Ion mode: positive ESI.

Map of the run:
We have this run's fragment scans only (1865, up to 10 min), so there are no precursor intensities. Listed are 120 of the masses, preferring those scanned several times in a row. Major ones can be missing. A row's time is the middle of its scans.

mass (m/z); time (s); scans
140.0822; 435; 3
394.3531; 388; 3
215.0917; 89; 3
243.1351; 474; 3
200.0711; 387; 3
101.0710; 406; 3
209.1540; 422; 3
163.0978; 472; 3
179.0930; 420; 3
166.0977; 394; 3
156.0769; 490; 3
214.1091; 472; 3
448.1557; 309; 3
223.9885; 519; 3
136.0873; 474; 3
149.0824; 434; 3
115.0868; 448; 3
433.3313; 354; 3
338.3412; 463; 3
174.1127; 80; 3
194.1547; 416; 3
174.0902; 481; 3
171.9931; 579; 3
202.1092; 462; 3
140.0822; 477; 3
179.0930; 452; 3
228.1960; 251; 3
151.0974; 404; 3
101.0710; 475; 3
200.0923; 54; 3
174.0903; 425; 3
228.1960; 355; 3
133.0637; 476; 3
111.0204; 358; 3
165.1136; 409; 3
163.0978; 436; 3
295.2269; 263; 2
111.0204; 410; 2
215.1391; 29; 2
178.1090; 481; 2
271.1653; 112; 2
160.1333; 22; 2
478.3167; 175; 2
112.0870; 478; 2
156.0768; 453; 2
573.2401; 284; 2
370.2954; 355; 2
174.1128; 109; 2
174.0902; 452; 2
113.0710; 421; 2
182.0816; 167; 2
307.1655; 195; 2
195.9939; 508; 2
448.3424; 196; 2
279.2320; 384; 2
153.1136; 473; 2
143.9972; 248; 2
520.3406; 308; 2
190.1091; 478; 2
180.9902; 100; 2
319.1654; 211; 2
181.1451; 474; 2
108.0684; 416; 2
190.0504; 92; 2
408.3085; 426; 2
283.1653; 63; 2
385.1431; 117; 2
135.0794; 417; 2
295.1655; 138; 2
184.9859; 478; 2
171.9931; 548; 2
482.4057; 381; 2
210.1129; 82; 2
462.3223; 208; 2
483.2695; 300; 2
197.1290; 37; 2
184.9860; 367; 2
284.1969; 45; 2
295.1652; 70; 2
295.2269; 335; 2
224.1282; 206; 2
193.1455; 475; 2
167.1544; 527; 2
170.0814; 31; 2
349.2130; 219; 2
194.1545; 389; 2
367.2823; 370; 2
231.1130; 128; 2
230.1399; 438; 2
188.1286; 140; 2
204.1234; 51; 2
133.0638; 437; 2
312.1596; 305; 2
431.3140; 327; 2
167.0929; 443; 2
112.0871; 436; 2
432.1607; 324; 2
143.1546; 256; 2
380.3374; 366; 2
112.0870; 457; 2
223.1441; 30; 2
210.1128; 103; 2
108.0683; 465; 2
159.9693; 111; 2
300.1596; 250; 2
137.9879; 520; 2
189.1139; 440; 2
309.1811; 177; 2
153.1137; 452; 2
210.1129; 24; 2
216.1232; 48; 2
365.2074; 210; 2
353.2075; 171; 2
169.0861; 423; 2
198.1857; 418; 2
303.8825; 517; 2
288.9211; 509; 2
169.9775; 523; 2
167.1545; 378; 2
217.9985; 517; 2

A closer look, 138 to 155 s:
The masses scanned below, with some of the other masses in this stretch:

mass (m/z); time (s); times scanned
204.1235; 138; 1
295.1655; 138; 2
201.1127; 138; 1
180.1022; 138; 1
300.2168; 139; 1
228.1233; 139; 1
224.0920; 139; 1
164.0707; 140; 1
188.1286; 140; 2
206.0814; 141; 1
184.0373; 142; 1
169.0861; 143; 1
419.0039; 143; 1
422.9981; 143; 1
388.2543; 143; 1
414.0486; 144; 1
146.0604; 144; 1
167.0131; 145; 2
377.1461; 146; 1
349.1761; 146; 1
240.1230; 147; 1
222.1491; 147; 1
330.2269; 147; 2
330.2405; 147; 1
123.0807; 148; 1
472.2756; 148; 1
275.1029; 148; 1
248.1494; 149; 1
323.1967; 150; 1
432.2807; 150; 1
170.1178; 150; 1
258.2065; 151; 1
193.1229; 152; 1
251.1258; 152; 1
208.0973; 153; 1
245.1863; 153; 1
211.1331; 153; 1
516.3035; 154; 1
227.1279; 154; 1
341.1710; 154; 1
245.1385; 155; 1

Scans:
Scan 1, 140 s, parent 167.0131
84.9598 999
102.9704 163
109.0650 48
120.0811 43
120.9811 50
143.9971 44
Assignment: Likely inorganic or metal-containing ion.

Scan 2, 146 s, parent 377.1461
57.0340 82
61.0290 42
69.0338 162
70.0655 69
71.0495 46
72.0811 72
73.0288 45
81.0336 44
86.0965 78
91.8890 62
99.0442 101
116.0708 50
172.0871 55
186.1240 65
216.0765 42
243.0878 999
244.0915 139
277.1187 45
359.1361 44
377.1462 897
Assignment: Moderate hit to Riboflavin, Cc1cc2nc3c(=O)[nH]c(=O)nc-3n(CC(O)C(O)C(O)CO)c2cc1C; C17H20N4O6 as [M+H]+. The formula is firmer than the structure. Class: Organoheterocyclic compounds > Pteridines and derivatives.
Annotated peaks: m/z 377.1462 C17H21N4O6+ precursor | m/z 359.1361 C17H19N4O5+ loss of H2O | m/z 243.0878 C12H11N4O2+ | m/z 216.0765 C11H10N3O2+ | m/z 172.0871 C10H10N3+ | m/z 99.0442 C5H7O2+ | m/z 81.0336 C5H5O+ | m/z 73.0288 C3H5O2+ | m/z 71.0495 C4H7O+ | m/z 69.0338 C4H5O+ | m/z 61.0290 C2H5O2+ | m/z 57.0340 C3H5O+

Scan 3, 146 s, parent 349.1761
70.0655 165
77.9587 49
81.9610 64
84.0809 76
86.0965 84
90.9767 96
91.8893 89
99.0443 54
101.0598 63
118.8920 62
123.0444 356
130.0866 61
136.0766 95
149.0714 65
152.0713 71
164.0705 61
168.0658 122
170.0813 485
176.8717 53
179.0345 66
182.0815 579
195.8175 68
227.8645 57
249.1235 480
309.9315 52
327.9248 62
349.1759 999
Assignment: Likely formula C18H24N2O5 ([M+H]+, ion C18H25N2O5+).
Annotated peaks: m/z 349.1759 C18H25N2O5+ precursor | m/z 249.1235 C13H17N2O3+ | m/z 182.0815 C9H12NO3+ | m/z 179.0345 C9H7O4+ | m/z 170.0813 C8H12NO3+ | m/z 168.0658 C8H10NO3+ | m/z 164.0705 C9H10NO2+ | m/z 152.0713 C8H10NO2+ | m/z 149.0714 C8H9N2O+ | m/z 136.0766 C8H10NO+ | m/z 130.0866 C6H12NO2+ | m/z 123.0444 C7H7O2+ | m/z 101.0598 C5H9O2+ | m/z 99.0443 C5H7O2+ | m/z 86.0965 C5H12N+ | m/z 84.0809 C5H10N+ | m/z 70.0655 C4H8N+

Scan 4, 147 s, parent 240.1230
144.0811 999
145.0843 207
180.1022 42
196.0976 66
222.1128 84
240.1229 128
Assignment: Likely formula C12H17NO4 ([M+H]+, ion C12H18NO4+).
Annotated peaks: m/z 240.1229 C12H18NO4+ precursor | m/z 222.1128 C12H16NO3+ loss of H2O | m/z 196.0976 C10H14NO3+ loss of C2H4O | m/z 180.1022 C10H14NO2+ loss of C2H4O2 | m/z 144.0811 C10H10N+

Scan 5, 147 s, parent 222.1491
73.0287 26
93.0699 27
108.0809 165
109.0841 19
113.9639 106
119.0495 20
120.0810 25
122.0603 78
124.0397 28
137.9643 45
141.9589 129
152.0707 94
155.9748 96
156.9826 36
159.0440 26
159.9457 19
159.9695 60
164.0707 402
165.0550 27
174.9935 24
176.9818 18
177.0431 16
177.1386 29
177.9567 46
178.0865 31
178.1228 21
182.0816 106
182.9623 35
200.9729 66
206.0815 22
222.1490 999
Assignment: The ion is C13H20NO2+.
Annotated peaks: m/z 222.1490 C13H20NO2+ precursor | m/z 178.1228 C11H16NO+ loss of C2H4O | m/z 178.0865 C10H12NO2+ loss of C3H8 | m/z 164.0707 C9H10NO2+ loss of C4H10 | m/z 152.0707 C8H10NO2+ loss of C5H10 | m/z 124.0397 C6H6NO2+ loss of C7H14 | m/z 122.0603 C7H8NO+ | m/z 120.0810 C8H10N+ | m/z 119.0495 C8H7O+ | m/z 108.0809 C7H10N+ | m/z 93.0699 C7H9+ | m/z 73.0287 C3H5O2+

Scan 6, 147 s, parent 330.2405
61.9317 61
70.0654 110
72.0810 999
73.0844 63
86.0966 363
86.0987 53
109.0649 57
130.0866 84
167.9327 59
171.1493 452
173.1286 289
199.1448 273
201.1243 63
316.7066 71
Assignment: Best ion formula, uncertain: C16H32N3O4+.
Annotated peaks: m/z 201.1243 C9H17N2O3+ | m/z 199.1448 C10H19N2O2+ | m/z 173.1286 C8H17N2O2+ | m/z 171.1493 C9H19N2O+ | m/z 130.0866 C6H12NO2+ | m/z 109.0649 C7H9O+ | m/z 86.0966 C5H12N+ | m/z 72.0810 C4H10N+ | m/z 70.0654 C4H8N+

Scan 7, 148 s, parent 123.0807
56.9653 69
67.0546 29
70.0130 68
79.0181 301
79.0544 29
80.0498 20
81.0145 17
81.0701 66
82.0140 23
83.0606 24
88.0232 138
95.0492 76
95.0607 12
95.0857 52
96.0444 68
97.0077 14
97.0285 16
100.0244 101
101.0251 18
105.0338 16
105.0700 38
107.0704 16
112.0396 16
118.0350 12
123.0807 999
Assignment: Likely formula C8H10O ([M+H]+, ion C8H11O+).
Annotated peaks: m/z 123.0807 C8H11O+ precursor | m/z 105.0700 C8H9+ loss of H2O | m/z 95.0857 C7H11+ loss of CO | m/z 95.0492 C6H7O+ loss of C2H4 | m/z 81.0701 C6H9+ loss of C2H2O | m/z 79.0544 C6H7+ loss of C2H4O | m/z 79.0181 C5H3O+ loss of C3H8 | m/z 67.0546 C5H7+ loss of C3H4O
Chance of each structure for C8H10O [M+H]+: 0.12 1-Phenylethanol, CC(O)c1ccccc1 | 0.05 2-Phenylethanol, OCCc1ccccc1 | 0.05 2-Methylbenzyl alcohol, Cc1ccccc1CO | 0.78 something else

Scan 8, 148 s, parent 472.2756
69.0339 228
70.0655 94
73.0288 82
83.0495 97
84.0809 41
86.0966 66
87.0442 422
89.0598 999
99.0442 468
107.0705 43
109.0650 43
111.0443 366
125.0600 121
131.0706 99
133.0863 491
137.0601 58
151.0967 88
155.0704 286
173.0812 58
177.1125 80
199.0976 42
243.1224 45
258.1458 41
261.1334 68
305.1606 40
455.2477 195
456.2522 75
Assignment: Likely formula C20H38O11 ([M+NH4]+, ion C20H42NO11+).
Annotated peaks: m/z 243.1224 C12H19O5+ | m/z 199.0976 C10H15O4+ | m/z 177.1125 C8H17O4+ | m/z 173.0812 C8H13O4+ | m/z 155.0704 C8H11O3+ | m/z 151.0967 C6H15O4+ | m/z 137.0601 C8H9O2+ | m/z 133.0863 C6H13O3+ | m/z 131.0706 C6H11O3+ | m/z 125.0600 C7H9O2+ | m/z 111.0443 C6H7O2+ | m/z 109.0650 C7H9O+ | m/z 107.0705 C4H11O3+ | m/z 99.0442 C5H7O2+ | m/z 89.0598 C4H9O2+ | m/z 87.0442 C4H7O2+ | m/z 83.0495 C5H7O+ | m/z 73.0288 C3H5O2+ | m/z 69.0339 C4H5O+
Chance of each structure for C20H38O11 [M+NH4]+: 0.12 OCCOCCOCCOCCOC1COC2C(OCCOCCOCCO)COC12 (in silico) | 0.03 OCCOCCOCCOCCOC=COC=COCCOCCOCCOCCO (in silico) | 0.85 something else

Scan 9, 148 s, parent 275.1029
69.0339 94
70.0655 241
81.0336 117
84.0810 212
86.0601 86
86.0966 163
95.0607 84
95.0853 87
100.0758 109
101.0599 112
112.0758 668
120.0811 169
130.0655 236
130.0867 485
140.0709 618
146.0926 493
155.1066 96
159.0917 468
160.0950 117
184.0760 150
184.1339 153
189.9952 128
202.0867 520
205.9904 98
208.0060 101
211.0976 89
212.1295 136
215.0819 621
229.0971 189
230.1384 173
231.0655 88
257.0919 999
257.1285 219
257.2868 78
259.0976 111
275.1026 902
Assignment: Likely formula C14H14N2O4 ([M+H]+, ion C14H15N2O4+).
Annotated peaks: m/z 275.1026 C14H15N2O4+ precursor | m/z 257.0919 C14H13N2O3+ loss of H2O | m/z 231.0655 C13H11O4+ loss of CH4N2 | m/z 229.0971 C13H13N2O2+ loss of CH2O2 | m/z 215.0819 C12H11N2O2+ loss of C2H4O2 | m/z 202.0867 C12H12NO2+ loss of C2H3NO2 | m/z 184.0760 C12H10NO+ loss of C2H5NO3 | m/z 159.0917 C10H11N2+ | m/z 140.0709 C7H10NO2+ | m/z 130.0655 C9H8N+ | m/z 120.0811 C8H10N+ | m/z 112.0758 C6H10NO+ | m/z 101.0599 C5H9O2+ | m/z 100.0758 C5H10NO+ | m/z 95.0853 C7H11+ | m/z 95.0607 C5H7N2+ | m/z 86.0601 C4H8NO+ | m/z 84.0810 C5H10N+ | m/z 81.0336 C5H5O+ | m/z 70.0655 C4H8N+ | m/z 69.0339 C4H5O+

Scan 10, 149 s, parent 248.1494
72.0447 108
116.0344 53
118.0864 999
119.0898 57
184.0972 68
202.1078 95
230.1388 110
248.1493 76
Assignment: [M+H]+ of C11H21NO5, probably CCOC(=O)CCNC(=O)C(O)C(C)(C)CO. Class: Carboxylic acids and derivatives.
Annotated peaks: m/z 248.1493 C11H22NO5+ precursor | m/z 230.1388 C11H20NO4+ loss of H2O | m/z 202.1078 C9H16NO4+ loss of C2H6O | m/z 184.0972 C9H14NO3+ | m/z 118.0864 C5H12NO2+ from *NCCC(=O)OCC | m/z 116.0344 C4H6NO3+ | m/z 72.0447 C3H6NO+
Chance of each structure for C11H21NO5 [M+H]+: 0.74 CCOC(=O)CCNC(=O)C(O)C(C)(C)CO | 0.26 something else

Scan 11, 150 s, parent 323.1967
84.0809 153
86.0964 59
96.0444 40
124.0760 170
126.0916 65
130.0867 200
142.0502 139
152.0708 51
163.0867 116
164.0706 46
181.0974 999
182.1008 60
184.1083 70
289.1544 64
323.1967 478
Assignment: Best ion formula, uncertain: C17H27N2O4+.
Annotated peaks: m/z 323.1967 C17H27N2O4+ precursor | m/z 289.1544 C16H21N2O3+ | m/z 181.0974 C9H13N2O2+ | m/z 164.0706 C9H10NO2+ | m/z 163.0867 C9H11N2O+ | m/z 152.0708 C8H10NO2+ | m/z 142.0502 C6H8NO3+ | m/z 130.0867 C6H12NO2+ | m/z 126.0916 C7H12NO+ | m/z 124.0760 C7H10NO+ | m/z 96.0444 C5H6NO+ | m/z 86.0964 C5H12N+ | m/z 84.0809 C5H10N+

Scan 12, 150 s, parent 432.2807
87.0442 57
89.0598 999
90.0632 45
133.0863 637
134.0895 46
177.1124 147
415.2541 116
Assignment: [M+NH4]+ of C18H38O10, probably Nonaethylene glycol, OCCOCCOCCOCCOCCOCCOCCOCCOCCO. Class: Organooxygen compounds.
Annotated peaks: m/z 415.2541 C18H39O10+ loss of NH3 | m/z 177.1124 C8H17O4+ from *CCOCCOCCOCCO | m/z 133.0863 C6H13O3+ from *CCOCCOCCO | m/z 89.0598 C4H9O2+ from *CCOCCO | m/z 87.0442 C4H7O2+
Chance of each structure for C18H38O10 [M+NH4]+: 0.88 Nonaethylene glycol, OCCOCCOCCOCCOCCOCCOCCOCCOCCO | 0.12 something else

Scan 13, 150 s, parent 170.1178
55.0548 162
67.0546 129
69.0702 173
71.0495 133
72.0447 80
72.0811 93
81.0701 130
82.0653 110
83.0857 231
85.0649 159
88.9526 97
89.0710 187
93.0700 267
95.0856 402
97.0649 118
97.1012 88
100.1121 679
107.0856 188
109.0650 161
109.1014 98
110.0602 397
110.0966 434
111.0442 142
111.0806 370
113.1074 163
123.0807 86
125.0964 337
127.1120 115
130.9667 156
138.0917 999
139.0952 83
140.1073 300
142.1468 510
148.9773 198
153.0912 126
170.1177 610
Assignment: Likely formula C9H15NO2 ([M+H]+, ion C9H16NO2+).
Annotated peaks: m/z 170.1177 C9H16NO2+ precursor | m/z 153.0912 C9H13O2+ loss of NH3 | m/z 140.1073 C8H14NO+ loss of CH2O | m/z 138.0917 C8H12NO+ loss of CH4O | m/z 127.1120 C8H15O+ loss of HNCO | m/z 125.0964 C8H13O+ loss of CH3NO | m/z 123.0807 C8H11O+ loss of CH5NO | m/z 111.0806 C7H11O+ loss of C2H5NO | m/z 111.0442 C6H7O2+ loss of C3H9N | m/z 110.0966 C7H12N+ loss of C2H4O2 | m/z 110.0602 C6H8NO+ loss of C3H8O | m/z 109.1014 C8H13+ loss of CH3NO2 | m/z 109.0650 C7H9O+ loss of C2H7NO | m/z 107.0856 C8H11+ loss of CH5NO2 | m/z 100.1121 C6H14N+ loss of C3H2O2 | m/z 97.1012 C7H13+ loss of C2H3NO2 | m/z 97.0649 C6H9O+ loss of C3H7NO | m/z 95.0856 C7H11+ loss of C2H5NO2 | m/z 93.0700 C7H9+ loss of C2H7NO2 | m/z 85.0649 C5H9O+ loss of C4H7NO | m/z 83.0857 C6H11+ loss of C3H5NO2 | m/z 82.0653 C5H8N+ loss of C4H8O2 | m/z 81.0701 C6H9+ loss of C3H7NO2 | m/z 72.0811 C4H10N+ loss of C5H6O2 | m/z 72.0447 C3H6NO+ loss of C6H10O | m/z 71.0495 C4H7O+ loss of C5H9NO | m/z 69.0702 C5H9+ | m/z 67.0546 C5H7+ | m/z 55.0548 C4H7+

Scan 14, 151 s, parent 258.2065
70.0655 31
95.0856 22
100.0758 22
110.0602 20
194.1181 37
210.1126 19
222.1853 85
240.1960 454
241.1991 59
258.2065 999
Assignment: Likely formula C14H27NO3 ([M+H]+, ion C14H28NO3+).
Annotated peaks: m/z 258.2065 C14H28NO3+ precursor | m/z 240.1960 C14H26NO2+ loss of H2O | m/z 222.1853 C14H24NO+ loss of 2 H2O | m/z 110.0602 C6H8NO+ | m/z 100.0758 C5H10NO+ | m/z 95.0856 C7H11+ | m/z 70.0655 C4H8N+
Chance of each structure for C14H27NO3 [M+H]+: 0.20 CC1NC(CCCCCCCC(=O)O)CCC1O | 0.80 something else

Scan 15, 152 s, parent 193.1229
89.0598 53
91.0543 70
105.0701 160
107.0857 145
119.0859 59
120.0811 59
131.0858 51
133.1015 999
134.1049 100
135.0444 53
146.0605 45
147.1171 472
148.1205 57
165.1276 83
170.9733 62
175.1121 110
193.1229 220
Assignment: [M+H-H2O]+ of C12H18O3, probably Jasmonic acid, CCC=CCC1C(=O)CCC1CC(=O)O.
Annotated peaks: m/z 193.1229 C12H17O2+ precursor | m/z 175.1121 C12H15O+ loss of H2O | m/z 165.1276 C11H17O+ loss of CO | m/z 147.1171 C11H15+ loss of CH2O2 | m/z 135.0444 C8H7O2+ loss of C4H10 | m/z 133.1015 C10H13+ loss of C2H4O2 | m/z 131.0858 C10H11+ loss of C2H6O2 | m/z 119.0859 C9H11+ loss of C3H6O2 | m/z 107.0857 C8H11+ loss of C4H6O2 | m/z 105.0701 C8H9+ loss of C4H8O2 | m/z 91.0543 C7H7+
Chance of each structure for C12H18O3 [M+H-H2O]+: 0.75 Jasmonic acid, CCC=CCC1C(=O)CCC1CC(=O)O | 0.25 something else

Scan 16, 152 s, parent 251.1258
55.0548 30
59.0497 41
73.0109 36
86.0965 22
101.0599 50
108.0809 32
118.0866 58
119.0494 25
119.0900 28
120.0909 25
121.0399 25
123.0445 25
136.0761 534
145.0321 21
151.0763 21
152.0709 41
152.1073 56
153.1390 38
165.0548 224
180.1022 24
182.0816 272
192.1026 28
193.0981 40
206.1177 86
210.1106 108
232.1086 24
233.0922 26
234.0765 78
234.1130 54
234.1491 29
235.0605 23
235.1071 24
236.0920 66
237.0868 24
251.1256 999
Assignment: Low-mass fragments fit 118.0866 C5H12NO2+, 108.0809 C7H10N+, 101.0599 C5H9O2+, 59.0497 C3H7O+, 55.0548 C4H7+. Formula: undetermined. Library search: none.

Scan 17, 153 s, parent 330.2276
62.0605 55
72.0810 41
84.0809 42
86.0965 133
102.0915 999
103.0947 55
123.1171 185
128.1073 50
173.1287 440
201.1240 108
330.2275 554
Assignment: Likely formula C17H31NO5 ([M+H]+, ion C17H32NO5+).
Annotated peaks: m/z 330.2275 C17H32NO5+ precursor | m/z 128.1073 C7H14NO+ | m/z 123.1171 C9H15+ | m/z 102.0915 C5H12NO+ | m/z 86.0965 C5H12N+ | m/z 84.0809 C5H10N+ | m/z 72.0810 C4H10N+ | m/z 62.0605 C2H8NO+
Chance of each structure for C17H31NO5 [M+H]+: 0.19 CCOC(=O)CCC(=O)OC1CC(C)(C)N(CCO)C(C)(C)C1 (in silico) | 0.06 CCOC(=O)CCC(=O)OC(C)N1C(C)(C)CC(O)CC1(C)C | 0.75 something else

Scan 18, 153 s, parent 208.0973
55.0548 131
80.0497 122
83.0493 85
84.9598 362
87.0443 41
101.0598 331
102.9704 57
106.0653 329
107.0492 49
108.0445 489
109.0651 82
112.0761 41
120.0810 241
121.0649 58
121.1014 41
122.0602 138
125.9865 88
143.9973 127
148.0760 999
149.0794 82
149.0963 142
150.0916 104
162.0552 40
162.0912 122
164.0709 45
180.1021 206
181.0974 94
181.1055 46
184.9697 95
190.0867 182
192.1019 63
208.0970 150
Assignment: Best ion formula, uncertain: C11H14NO3+.
Annotated peaks: m/z 208.0970 C11H14NO3+ precursor | m/z 190.0867 C11H12NO2+ loss of H2O | m/z 180.1021 C10H14NO2+ loss of CO | m/z 164.0709 C9H10NO2+ loss of C2H4O | m/z 162.0912 C10H12NO+ loss of CH2O2 | m/z 162.0552 C9H8NO2+ loss of C2H6O | m/z 150.0916 C9H12NO+ loss of C2H2O2 | m/z 149.0963 C10H13O+ loss of CHNO2 | m/z 148.0760 C9H10NO+ loss of C2H4O2 | m/z 122.0602 C7H8NO+ loss of C4H6O2 | m/z 121.1014 C9H13+ loss of C2HNO3 | m/z 121.0649 C8H9O+ loss of C3H5NO2 | m/z 120.0810 C8H10N+ loss of C3H4O3 | m/z 112.0761 C6H10NO+ loss of C5H4O2 | m/z 109.0651 C7H9O+ loss of C4H5NO2 | m/z 108.0445 C6H6NO+ | m/z 107.0492 C7H7O+ | m/z 106.0653 C7H8N+ | m/z 101.0598 C5H9O2+ | m/z 87.0443 C4H7O2+ | m/z 83.0493 C5H7O+ | m/z 80.0497 C5H6N+ | m/z 55.0548 C4H7+

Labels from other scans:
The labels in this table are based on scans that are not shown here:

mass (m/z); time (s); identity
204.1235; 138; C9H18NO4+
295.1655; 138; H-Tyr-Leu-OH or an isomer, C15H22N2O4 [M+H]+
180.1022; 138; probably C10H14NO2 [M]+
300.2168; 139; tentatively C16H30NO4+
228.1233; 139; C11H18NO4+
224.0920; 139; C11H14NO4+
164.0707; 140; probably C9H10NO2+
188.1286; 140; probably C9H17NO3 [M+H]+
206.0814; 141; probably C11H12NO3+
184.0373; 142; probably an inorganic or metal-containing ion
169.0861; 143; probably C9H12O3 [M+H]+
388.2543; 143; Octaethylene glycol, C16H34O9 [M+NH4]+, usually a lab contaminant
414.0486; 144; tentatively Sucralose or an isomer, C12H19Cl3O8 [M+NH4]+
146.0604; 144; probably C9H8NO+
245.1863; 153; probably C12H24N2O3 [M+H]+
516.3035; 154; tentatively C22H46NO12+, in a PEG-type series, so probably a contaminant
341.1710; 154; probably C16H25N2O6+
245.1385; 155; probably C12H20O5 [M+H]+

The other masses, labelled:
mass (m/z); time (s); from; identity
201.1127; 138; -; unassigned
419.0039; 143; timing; probably [M+Na]+ of the molecule that gives 414.0486 (tentatively Sucralose or an isomer)
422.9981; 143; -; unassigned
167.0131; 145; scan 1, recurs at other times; probably an inorganic or metal-containing ion (perhaps background, or a peak's tail)
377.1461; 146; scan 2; tentatively Riboflavin or an isomer, C17H20N4O6 [M+H]+
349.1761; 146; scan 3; probably C18H24N2O5 [M+H]+
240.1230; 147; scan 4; probably C12H17NO4 [M+H]+
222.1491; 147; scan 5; C13H20NO2+
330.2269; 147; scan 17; probably C17H31NO5 [M+H]+
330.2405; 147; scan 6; tentatively C16H32N3O4+
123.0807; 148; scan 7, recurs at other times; probably C8H10O [M+H]+ (perhaps background, or a peak's tail)
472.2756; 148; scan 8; probably C20H38O11 [M+NH4]+, in a PEG-type series, so probably a contaminant
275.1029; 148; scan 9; probably C14H14N2O4 [M+H]+
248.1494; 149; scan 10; likely CCOC(=O)CCNC(=O)C(O)C(C)(C)CO, C11H21NO5 [M+H]+
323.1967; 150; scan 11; tentatively C17H27N2O4+
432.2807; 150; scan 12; likely Nonaethylene glycol, C18H38O10 [M+NH4]+, usually a lab contaminant
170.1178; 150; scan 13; probably C9H15NO2 [M+H]+
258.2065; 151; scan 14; probably C14H27NO3 [M+H]+
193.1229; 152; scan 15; likely Jasmonic acid, C12H18O3 [M+H-H2O]+
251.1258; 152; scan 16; unassigned
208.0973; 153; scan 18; tentatively C11H14NO3+
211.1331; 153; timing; probably [M+H]+ of the molecule that gives 193.1229 (likely Jasmonic acid)
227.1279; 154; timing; probably [M+H-H2O]+ of the molecule that gives 245.1385 (C12H20O5)

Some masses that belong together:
- At 144 s, 2 masses probably come from one molecule, tentatively Sucralose or an isomer (C12H19Cl3O8): 414.0486 [M+NH4]+ and 419.0039 [M+Na]+.
- At 152 s, 2 masses probably come from one molecule, likely Jasmonic acid (C12H18O3): 193.1229 [M+H-H2O]+ and 211.1331 [M+H]+.
- At 155 s, 2 masses probably come from one molecule, C12H20O5: 245.1385 [M+H]+ and 227.1279 [M+H-H2O]+.